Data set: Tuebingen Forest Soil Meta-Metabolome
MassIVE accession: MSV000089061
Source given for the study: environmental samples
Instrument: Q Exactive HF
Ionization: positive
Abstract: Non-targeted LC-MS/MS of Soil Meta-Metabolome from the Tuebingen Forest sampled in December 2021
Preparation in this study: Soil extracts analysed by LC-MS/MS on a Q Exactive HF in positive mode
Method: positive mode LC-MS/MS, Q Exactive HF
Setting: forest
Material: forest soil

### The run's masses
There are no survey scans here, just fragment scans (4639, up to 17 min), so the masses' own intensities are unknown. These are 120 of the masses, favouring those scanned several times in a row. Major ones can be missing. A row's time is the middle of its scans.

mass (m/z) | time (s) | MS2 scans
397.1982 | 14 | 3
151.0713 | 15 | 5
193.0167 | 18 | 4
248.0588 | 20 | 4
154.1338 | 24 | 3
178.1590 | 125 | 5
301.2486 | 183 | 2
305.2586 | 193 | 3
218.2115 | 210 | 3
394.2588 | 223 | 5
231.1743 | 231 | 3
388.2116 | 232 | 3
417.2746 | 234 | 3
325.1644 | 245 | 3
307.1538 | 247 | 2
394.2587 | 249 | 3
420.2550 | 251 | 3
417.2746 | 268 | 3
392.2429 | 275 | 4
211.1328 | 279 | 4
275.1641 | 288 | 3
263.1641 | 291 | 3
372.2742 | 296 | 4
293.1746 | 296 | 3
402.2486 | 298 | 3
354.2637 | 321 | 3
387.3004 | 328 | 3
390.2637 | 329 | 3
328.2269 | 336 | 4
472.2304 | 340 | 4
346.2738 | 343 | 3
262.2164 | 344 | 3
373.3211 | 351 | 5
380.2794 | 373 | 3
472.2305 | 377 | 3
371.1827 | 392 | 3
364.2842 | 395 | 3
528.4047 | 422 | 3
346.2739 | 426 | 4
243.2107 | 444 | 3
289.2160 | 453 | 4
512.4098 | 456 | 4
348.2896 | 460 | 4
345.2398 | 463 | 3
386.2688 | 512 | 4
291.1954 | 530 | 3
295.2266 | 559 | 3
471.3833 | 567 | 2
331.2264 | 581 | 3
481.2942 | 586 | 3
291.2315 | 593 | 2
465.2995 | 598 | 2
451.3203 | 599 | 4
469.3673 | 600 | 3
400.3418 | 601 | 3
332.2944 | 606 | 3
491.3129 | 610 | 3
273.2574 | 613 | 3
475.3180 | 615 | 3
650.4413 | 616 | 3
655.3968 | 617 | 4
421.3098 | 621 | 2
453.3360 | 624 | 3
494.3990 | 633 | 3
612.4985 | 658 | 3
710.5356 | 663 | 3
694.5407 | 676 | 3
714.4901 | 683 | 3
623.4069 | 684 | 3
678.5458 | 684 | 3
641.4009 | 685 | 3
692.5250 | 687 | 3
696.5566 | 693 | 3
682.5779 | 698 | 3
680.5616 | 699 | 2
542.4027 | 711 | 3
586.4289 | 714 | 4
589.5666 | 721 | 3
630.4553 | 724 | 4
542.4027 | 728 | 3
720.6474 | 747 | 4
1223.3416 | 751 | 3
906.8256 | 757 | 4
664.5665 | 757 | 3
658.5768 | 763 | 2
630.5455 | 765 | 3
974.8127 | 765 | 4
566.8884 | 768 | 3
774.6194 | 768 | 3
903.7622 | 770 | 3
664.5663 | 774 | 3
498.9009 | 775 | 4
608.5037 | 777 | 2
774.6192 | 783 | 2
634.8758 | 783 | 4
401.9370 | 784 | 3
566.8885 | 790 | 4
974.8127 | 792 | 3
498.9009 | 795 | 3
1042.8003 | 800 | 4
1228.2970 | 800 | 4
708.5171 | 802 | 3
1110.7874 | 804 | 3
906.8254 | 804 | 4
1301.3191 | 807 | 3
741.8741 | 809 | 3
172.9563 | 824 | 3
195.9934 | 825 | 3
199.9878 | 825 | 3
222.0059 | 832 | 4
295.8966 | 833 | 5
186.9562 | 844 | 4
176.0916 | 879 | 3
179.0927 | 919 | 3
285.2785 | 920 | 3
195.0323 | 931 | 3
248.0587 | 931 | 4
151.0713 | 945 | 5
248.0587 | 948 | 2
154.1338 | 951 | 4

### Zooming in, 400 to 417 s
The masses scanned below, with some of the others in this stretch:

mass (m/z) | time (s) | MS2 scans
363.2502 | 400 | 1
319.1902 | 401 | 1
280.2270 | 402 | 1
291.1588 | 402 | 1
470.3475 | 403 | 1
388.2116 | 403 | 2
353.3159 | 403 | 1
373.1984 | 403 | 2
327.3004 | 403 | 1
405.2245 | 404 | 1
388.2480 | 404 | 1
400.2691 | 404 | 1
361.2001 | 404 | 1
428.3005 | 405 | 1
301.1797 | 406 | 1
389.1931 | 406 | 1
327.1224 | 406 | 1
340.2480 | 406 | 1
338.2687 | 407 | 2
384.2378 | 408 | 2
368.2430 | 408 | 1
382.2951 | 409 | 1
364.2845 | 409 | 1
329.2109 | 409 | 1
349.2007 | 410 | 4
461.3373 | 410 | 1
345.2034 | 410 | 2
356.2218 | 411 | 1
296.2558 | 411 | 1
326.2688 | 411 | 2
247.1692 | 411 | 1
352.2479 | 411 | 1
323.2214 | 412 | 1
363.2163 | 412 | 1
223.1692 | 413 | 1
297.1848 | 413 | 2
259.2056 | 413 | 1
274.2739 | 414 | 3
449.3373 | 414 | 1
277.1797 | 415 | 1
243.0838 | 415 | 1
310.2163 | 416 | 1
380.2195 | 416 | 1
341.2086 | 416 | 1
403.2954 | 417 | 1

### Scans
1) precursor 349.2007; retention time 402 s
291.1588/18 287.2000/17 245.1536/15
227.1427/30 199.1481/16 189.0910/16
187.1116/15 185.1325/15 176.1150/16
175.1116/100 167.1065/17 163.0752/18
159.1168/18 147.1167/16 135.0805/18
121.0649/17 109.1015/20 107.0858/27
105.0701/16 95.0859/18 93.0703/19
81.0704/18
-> C20H29O5+; most likely C20H28O5 as [M+H]+. No structure assigned.
Assigned peaks:
  291.1588: C17H23O4+
  287.2000: C19H27O2+
  245.1536: C16H21O2+
  227.1427: C16H19O+
  199.1481: C15H19+
  189.0910: C12H13O2+
  187.1116: C13H15O+
  185.1325: C14H17+
  175.1116: C12H15O+
  167.1065: C10H15O2+
  163.0752: C10H11O2+
  135.0805: C9H11O+
  121.0649: C8H9O+
  109.1015: C8H13+
  107.0858: C8H11+
  105.0701: C8H9+
  95.0859: C7H11+
  93.0703: C7H9+
  81.0704: C6H9+

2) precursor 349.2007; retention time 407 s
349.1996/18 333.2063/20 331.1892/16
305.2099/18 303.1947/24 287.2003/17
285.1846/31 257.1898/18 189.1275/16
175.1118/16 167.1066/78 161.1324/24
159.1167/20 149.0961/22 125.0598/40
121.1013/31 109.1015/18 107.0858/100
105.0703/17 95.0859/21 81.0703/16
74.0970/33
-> Ion formula C20H29O5+; adduct and structure open.
Assigned peaks:
  349.1996: precursor
  287.2003: C19H27O2+
  285.1846: C19H25O2+
  257.1898: C18H25O+
  189.1275: C13H17O+
  175.1118: C12H15O+
  167.1066: C10H15O2+
  161.1324: C12H17+
  149.0961: C10H13O+
  125.0598: C7H9O2+
  109.1015: C8H13+
  107.0858: C8H11+
  105.0703: C8H9+
  95.0859: C7H11+
  81.0703: C6H9+

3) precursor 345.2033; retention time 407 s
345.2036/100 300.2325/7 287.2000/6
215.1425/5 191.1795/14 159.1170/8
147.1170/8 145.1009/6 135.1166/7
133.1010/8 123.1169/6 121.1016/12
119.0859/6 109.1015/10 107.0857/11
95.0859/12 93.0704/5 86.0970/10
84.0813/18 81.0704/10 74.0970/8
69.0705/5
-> Fragments with one fitting formula: 119.0859 C9H11+, 109.1015 C8H13+, 107.0857 C8H11+, 95.0859 C7H11+, 93.0704 C7H9+, 86.0970 C5H12N+, 84.0813 C5H10N+, 81.0704 C6H9+.

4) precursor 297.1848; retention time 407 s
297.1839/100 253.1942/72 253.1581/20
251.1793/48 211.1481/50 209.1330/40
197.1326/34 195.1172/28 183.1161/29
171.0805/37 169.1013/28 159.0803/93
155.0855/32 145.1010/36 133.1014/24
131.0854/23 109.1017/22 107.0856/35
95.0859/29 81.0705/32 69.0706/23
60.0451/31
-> Ion formula C20H25O2+; adduct and structure open.
Assigned peaks:
  297.1839: precursor
  251.1793: C19H23+
  211.1481: C16H19+
  209.1330: C16H17+
  197.1326: C15H17+
  195.1172: C15H15+
  183.1161: C14H15+
  171.0805: C12H11O+
  169.1013: C13H13+
  159.0803: C11H11O+
  155.0855: C12H11+
  109.1017: C8H13+
  107.0856: C8H11+
  95.0859: C7H11+
  81.0705: C6H9+
  69.0706: C5H9+

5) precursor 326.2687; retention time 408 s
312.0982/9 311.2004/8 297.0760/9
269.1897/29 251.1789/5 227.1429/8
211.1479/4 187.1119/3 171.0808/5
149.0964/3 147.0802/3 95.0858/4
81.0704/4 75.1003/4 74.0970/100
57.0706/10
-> Best ion formula, uncertain: C19H36NO3+.
Assigned peaks:
  81.0704: C6H9+
  57.0706: C4H9+

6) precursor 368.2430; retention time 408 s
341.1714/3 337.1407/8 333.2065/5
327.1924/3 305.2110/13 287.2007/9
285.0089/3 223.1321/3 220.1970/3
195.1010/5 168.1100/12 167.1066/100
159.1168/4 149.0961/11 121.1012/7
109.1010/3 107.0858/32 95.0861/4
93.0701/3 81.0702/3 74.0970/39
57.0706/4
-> Ion formula C20H34NO5+; adduct and structure open. Likely class: Prenol lipids.
Assigned peaks:
  333.2065: C20H29O4+
  305.2110: C19H29O3+
  287.2007: C19H27O2+
  195.1010: C11H15O3+
  167.1066: C10H15O2+
  149.0961: C10H13O+
  107.0858: C8H11+
  95.0861: C7H11+
  57.0706: C4H9+

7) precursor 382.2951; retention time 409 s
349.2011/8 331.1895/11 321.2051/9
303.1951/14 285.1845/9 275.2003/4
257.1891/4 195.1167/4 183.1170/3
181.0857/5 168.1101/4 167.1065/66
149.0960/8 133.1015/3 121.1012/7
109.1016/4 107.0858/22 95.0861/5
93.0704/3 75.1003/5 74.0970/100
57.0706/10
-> Ion formula C22H40NO4+; adduct and structure open.
Assigned peaks:
  181.0857: C10H13O3+
  167.1065: C10H15O2+
  149.0960: C10H13O+
  109.1016: C8H13+
  107.0858: C8H11+
  95.0861: C7H11+
  74.0970: C4H12N+
  57.0706: C4H9+

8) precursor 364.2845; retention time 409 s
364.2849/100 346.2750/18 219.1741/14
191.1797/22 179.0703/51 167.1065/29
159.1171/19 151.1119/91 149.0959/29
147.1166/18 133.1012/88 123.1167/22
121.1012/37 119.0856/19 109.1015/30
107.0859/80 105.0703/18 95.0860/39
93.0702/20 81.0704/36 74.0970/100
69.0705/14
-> Ion formula C22H38NO3+; adduct and structure open.
Assigned peaks:
  364.2849: precursor
  346.2750: C22H36NO2+
  219.1741: C15H23O+
  191.1797: C14H23+
  179.0703: C10H11O3+
  167.1065: C10H15O2+
  151.1119: C10H15O+
  149.0959: C10H13O+
  119.0856: C9H11+
  109.1015: C8H13+
  107.0859: C8H11+
  105.0703: C8H9+
  95.0860: C7H11+
  93.0702: C7H9+
  81.0704: C6H9+
  74.0970: C4H12N+
  69.0705: C5H9+

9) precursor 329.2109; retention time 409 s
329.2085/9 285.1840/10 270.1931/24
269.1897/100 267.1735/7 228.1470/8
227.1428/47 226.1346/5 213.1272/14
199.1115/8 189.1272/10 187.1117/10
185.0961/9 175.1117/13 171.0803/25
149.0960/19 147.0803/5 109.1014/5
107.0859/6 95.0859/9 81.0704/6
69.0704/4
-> Ion formula C21H29O3+; adduct and structure open.
Assigned peaks:
  329.2085: precursor
  269.1897: C19H25O+
  227.1428: C16H19O+
  213.1272: C15H17O+
  199.1115: C14H15O+
  189.1272: C13H17O+
  187.1117: C13H15O+
  185.0961: C13H13O+
  175.1117: C12H15O+
  171.0803: C12H11O+
  149.0960: C10H13O+
  147.0803: C10H11O+
  109.1014: C8H13+
  107.0859: C8H11+
  95.0859: C7H11+
  81.0704: C6H9+
  69.0704: C5H9+

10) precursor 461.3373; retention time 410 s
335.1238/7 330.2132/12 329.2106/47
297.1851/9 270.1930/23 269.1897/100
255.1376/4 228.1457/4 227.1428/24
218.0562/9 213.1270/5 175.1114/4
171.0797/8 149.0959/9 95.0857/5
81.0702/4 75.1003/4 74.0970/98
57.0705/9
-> Best ion formula, uncertain: C27H45N2O4+.
Assigned peaks:
  269.1897: C19H25O+
  227.1428: C16H19O+
  213.1270: C15H17O+
  149.0959: C10H13O+
  95.0857: C7H11+
  74.0970: C4H12N+
  57.0705: C4H9+

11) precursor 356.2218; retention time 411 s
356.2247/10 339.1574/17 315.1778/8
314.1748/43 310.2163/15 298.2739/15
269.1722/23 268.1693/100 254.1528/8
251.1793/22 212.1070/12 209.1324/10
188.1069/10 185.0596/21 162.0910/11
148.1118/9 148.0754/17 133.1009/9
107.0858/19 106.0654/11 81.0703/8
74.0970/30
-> Ion formula C22H30NO3+; adduct and structure open.
Assigned peaks:
  356.2247: precursor
  314.1748: C19H24NO3+
  310.2163: C21H28NO+
  268.1693: C18H22NO+
  251.1793: C19H23+
  212.1070: C14H14NO+
  209.1324: C16H17+
  188.1069: C12H14NO+
  185.0596: C12H9O2+
  162.0910: C10H12NO+
  148.1118: C10H14N+
  148.0754: C9H10NO+
  107.0858: C8H11+
  106.0654: C7H8N+
  81.0703: C6H9+
  74.0970: C4H12N+

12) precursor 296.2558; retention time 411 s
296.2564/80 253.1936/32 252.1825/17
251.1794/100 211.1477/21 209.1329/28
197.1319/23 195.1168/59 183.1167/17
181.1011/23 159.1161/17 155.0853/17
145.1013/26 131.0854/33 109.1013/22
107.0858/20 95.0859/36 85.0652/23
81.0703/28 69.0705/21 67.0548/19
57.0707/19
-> Ion formula C16H35NNaO2+; adduct and structure open. This ion alone may not settle the call.

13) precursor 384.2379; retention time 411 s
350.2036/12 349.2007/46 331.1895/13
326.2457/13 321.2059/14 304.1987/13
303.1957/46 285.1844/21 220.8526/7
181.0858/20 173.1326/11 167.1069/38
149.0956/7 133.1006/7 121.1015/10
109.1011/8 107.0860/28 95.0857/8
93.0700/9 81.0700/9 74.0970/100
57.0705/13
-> Ion formula C20H34NO6+; adduct and structure open.
Assigned peaks:
  349.2007: C20H29O5+
  321.2059: C19H29O4+
  303.1957: C19H27O3+
  285.1844: C19H25O2+
  181.0858: C10H13O3+
  167.1069: C10H15O2+
  149.0956: C10H13O+
  109.1011: C8H13+
  107.0860: C8H11+
  95.0857: C7H11+
  93.0700: C7H9+
  81.0700: C6H9+
  57.0705: C4H9+

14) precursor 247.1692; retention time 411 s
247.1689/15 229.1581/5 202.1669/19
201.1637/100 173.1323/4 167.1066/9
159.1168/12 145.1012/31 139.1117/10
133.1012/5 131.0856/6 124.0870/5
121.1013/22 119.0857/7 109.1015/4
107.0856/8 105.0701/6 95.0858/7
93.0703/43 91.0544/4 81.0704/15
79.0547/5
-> Ion formula C16H23O2+; adduct and structure open.
Assigned peaks:
  247.1689: precursor
  229.1581: C16H21O+
  201.1637: C15H21+
  167.1066: C10H15O2+
  139.1117: C9H15O+
  119.0857: C9H11+
  109.1015: C8H13+
  107.0856: C8H11+
  105.0701: C8H9+
  95.0858: C7H11+
  93.0703: C7H9+
  91.0544: C7H7+
  81.0704: C6H9+
  79.0547: C6H7+

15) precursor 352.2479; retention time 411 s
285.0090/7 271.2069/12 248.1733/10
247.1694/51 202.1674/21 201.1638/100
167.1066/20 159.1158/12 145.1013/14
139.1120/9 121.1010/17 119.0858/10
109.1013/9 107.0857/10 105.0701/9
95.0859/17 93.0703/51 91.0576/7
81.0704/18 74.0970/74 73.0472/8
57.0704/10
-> Ion formula C20H34NO4+; adduct and structure open.
Assigned peaks:
  271.2069: C19H27O+
  247.1694: C16H23O2+
  201.1638: C15H21+
  167.1066: C10H15O2+
  139.1120: C9H15O+
  119.0858: C9H11+
  109.1013: C8H13+
  107.0857: C8H11+
  105.0701: C8H9+
  95.0859: C7H11+
  93.0703: C7H9+
  81.0704: C6H9+
  57.0704: C4H9+

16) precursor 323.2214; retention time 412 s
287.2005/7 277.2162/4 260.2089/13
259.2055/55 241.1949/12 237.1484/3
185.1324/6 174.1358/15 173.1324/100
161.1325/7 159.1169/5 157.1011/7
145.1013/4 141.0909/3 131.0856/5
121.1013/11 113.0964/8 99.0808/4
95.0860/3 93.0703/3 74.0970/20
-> C19H31O4+; most likely C19H30O4 as [M+H]+. No structure assigned.
Assigned peaks:
  287.2005: C19H27O2+
  277.2162: C18H29O2+
  259.2055: C18H27O+
  241.1949: C18H25+
  161.1325: C12H17+
  157.1011: C12H13+
  113.0964: C7H13O+
  99.0808: C6H11O+

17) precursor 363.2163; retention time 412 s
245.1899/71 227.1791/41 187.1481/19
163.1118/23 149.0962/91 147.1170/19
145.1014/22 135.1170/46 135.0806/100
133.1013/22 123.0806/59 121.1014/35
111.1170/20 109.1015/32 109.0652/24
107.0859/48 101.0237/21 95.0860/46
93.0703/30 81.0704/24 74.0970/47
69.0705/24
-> C21H31O5+; most likely C21H30O5 as [M+H]+. No structure assigned.
Structure candidates for C21H30O5 [M+H]+, most likely first:
  0.18 CC1(COC(=O)CCC(=O)O)CCCC2(C)C3CCC(=O)C=C3CCC12
  0.06 C=CC1CCC23CCC(=O)C2C(C(C)CC3)C(OC(=O)COC(C)=O)C1
  0.76 not listed
Assigned peaks:
  245.1899: C17H25O+
  227.1791: C17H23+
  187.1481: C14H19+
  163.1118: C11H15O+
  149.0962: C10H13O+
  135.0806: C9H11O+
  123.0806: C8H11O+
  111.1170: C8H15+
  109.1015: C8H13+
  109.0652: C7H9O+
  107.0859: C8H11+
  101.0237: C4H5O3+
  95.0860: C7H11+
  93.0703: C7H9+
  81.0704: C6H9+
  69.0705: C5H9+

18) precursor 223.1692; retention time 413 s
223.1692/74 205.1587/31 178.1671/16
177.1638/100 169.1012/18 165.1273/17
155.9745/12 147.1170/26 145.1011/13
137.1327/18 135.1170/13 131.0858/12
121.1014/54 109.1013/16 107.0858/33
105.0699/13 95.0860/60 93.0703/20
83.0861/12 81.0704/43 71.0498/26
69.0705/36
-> Ion formula C14H23O2+; adduct and structure open.
Assigned peaks:
  223.1692: precursor
  205.1587: C14H21O+
  177.1638: C13H21+
  165.1273: C11H17O+
  137.1327: C10H17+
  109.1013: C8H13+
  107.0858: C8H11+
  105.0699: C8H9+
  95.0860: C7H11+
  93.0703: C7H9+
  83.0861: C6H11+
  81.0704: C6H9+
  71.0498: C4H7O+
  69.0705: C5H9+

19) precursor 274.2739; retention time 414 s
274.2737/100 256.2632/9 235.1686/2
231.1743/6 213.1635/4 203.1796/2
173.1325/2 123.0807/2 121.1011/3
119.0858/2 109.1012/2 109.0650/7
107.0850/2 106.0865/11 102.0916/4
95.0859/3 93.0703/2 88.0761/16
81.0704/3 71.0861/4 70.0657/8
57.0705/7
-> Ion formula C16H36NO2+; adduct and structure open.
Assigned peaks:
  274.2737: precursor
  256.2632: C16H34NO+
  109.1012: C8H13+
  107.0850: C8H11+
  95.0859: C7H11+
  93.0703: C7H9+
  81.0704: C6H9+
  71.0861: C5H11+
  57.0705: C4H9+

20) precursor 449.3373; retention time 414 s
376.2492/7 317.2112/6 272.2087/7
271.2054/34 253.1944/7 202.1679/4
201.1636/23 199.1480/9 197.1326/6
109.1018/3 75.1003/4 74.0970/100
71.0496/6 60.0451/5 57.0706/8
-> Ranked ion formulas (unconfirmed): C26H45N2O4+ 0.70. The first would be C26H44N2O4 as [M+H]+. Assuming C26H45N2O4+: assigned product ions: 376.2492 C22H34NO4+, 317.2112 C20H29O3+, 271.2054 C19H27O+, 201.1636 C15H21+, 199.1480 C15H19+, 197.1326 C15H17+, 74.0970 C4H12N+, 71.0496 C4H7O+, 60.0451 C2H6NO+, 57.0706 C4H9+.

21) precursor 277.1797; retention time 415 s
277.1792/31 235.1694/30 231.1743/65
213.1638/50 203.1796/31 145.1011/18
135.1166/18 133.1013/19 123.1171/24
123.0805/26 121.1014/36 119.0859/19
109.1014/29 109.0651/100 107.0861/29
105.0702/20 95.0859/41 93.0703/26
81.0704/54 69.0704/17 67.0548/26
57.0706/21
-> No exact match. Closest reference: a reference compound, C=C1CCC2C(C)(C(=O)O)CCCC2(C)C1CCC(=CCO)CO ([M+H-H2O]+ 319.2268), shifted by -42.0470 (-C3H6). (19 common, 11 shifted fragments) That gives C17H25O3+. The formula is firmer than the structure.
Assigned peaks:
  277.1792: precursor
  231.1743: C16H23O+
  213.1638: C16H21+
  123.0805: C8H11O+
  119.0859: C9H11+
  109.1014: C8H13+
  109.0651: C7H9O+
  107.0861: C8H11+
  105.0702: C8H9+
  95.0859: C7H11+
  93.0703: C7H9+
  81.0704: C6H9+
  67.0548: C5H7+

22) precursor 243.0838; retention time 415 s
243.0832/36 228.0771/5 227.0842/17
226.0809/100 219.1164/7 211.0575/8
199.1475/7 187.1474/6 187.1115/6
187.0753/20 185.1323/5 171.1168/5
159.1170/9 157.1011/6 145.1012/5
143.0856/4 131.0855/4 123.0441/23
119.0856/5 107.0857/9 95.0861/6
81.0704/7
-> Ranked ion formulas (unconfirmed): C15H15OS+ 0.76. Assuming C15H15OS+: assigned product ions: 211.0575 C14H11S+, 171.1168 C13H15+, 157.1011 C12H13+, 143.0856 C11H11+, 119.0856 C9H11+, 107.0857 C8H11+, 95.0861 C7H11+, 81.0704 C6H9+.

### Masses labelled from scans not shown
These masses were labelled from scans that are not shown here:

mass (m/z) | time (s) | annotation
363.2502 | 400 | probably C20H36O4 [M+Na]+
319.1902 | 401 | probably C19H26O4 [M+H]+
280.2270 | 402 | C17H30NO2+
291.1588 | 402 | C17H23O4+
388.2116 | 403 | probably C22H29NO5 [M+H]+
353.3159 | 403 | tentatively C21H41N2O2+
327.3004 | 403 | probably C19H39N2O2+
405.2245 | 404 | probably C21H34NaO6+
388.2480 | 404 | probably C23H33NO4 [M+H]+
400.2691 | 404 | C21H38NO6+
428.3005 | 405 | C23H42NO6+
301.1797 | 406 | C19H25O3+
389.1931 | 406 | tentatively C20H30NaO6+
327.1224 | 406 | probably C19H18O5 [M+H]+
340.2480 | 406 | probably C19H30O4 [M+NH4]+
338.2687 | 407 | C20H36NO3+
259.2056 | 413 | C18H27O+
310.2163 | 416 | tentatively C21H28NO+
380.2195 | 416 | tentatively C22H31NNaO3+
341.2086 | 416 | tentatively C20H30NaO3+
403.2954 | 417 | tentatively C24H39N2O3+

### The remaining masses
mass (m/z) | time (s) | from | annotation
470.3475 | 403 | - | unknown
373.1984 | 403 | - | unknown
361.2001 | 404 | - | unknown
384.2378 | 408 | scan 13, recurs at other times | C20H34NO6+ (perhaps background, or a peak's tail)
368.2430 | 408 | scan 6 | C20H34NO5+
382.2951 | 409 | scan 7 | C22H40NO4+
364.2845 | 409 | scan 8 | C22H38NO3+
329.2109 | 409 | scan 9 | C21H29O3+
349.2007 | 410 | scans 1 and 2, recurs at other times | probably C20H28O5 [M+H]+ (perhaps background, or a peak's tail)
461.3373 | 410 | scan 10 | tentatively C27H45N2O4+
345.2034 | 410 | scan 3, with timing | probably [M+Na]+ of the molecule that gives 323.2214 (C19H30O4)
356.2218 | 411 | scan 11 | C22H30NO3+
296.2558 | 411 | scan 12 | probably C16H35NNaO2+
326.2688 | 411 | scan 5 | tentatively C19H36NO3+
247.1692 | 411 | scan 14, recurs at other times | C16H23O2+ (perhaps background, or a peak's tail)
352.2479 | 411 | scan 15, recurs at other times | C20H34NO4+ (perhaps background, or a peak's tail)
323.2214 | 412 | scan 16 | probably C19H30O4 [M+H]+
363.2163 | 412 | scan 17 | probably C21H30O5 [M+H]+
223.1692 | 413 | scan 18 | C14H23O2+
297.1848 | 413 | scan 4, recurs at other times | C20H25O2+ (perhaps background, or a peak's tail)
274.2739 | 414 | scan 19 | C16H36NO2+
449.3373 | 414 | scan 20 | unknown
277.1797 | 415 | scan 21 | C17H25O3+
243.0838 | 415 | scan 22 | unknown

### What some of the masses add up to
- At 412 s, 2 masses probably come from one molecule, C19H30O4: 323.2214 [M+H]+ and 345.2034 [M+Na]+.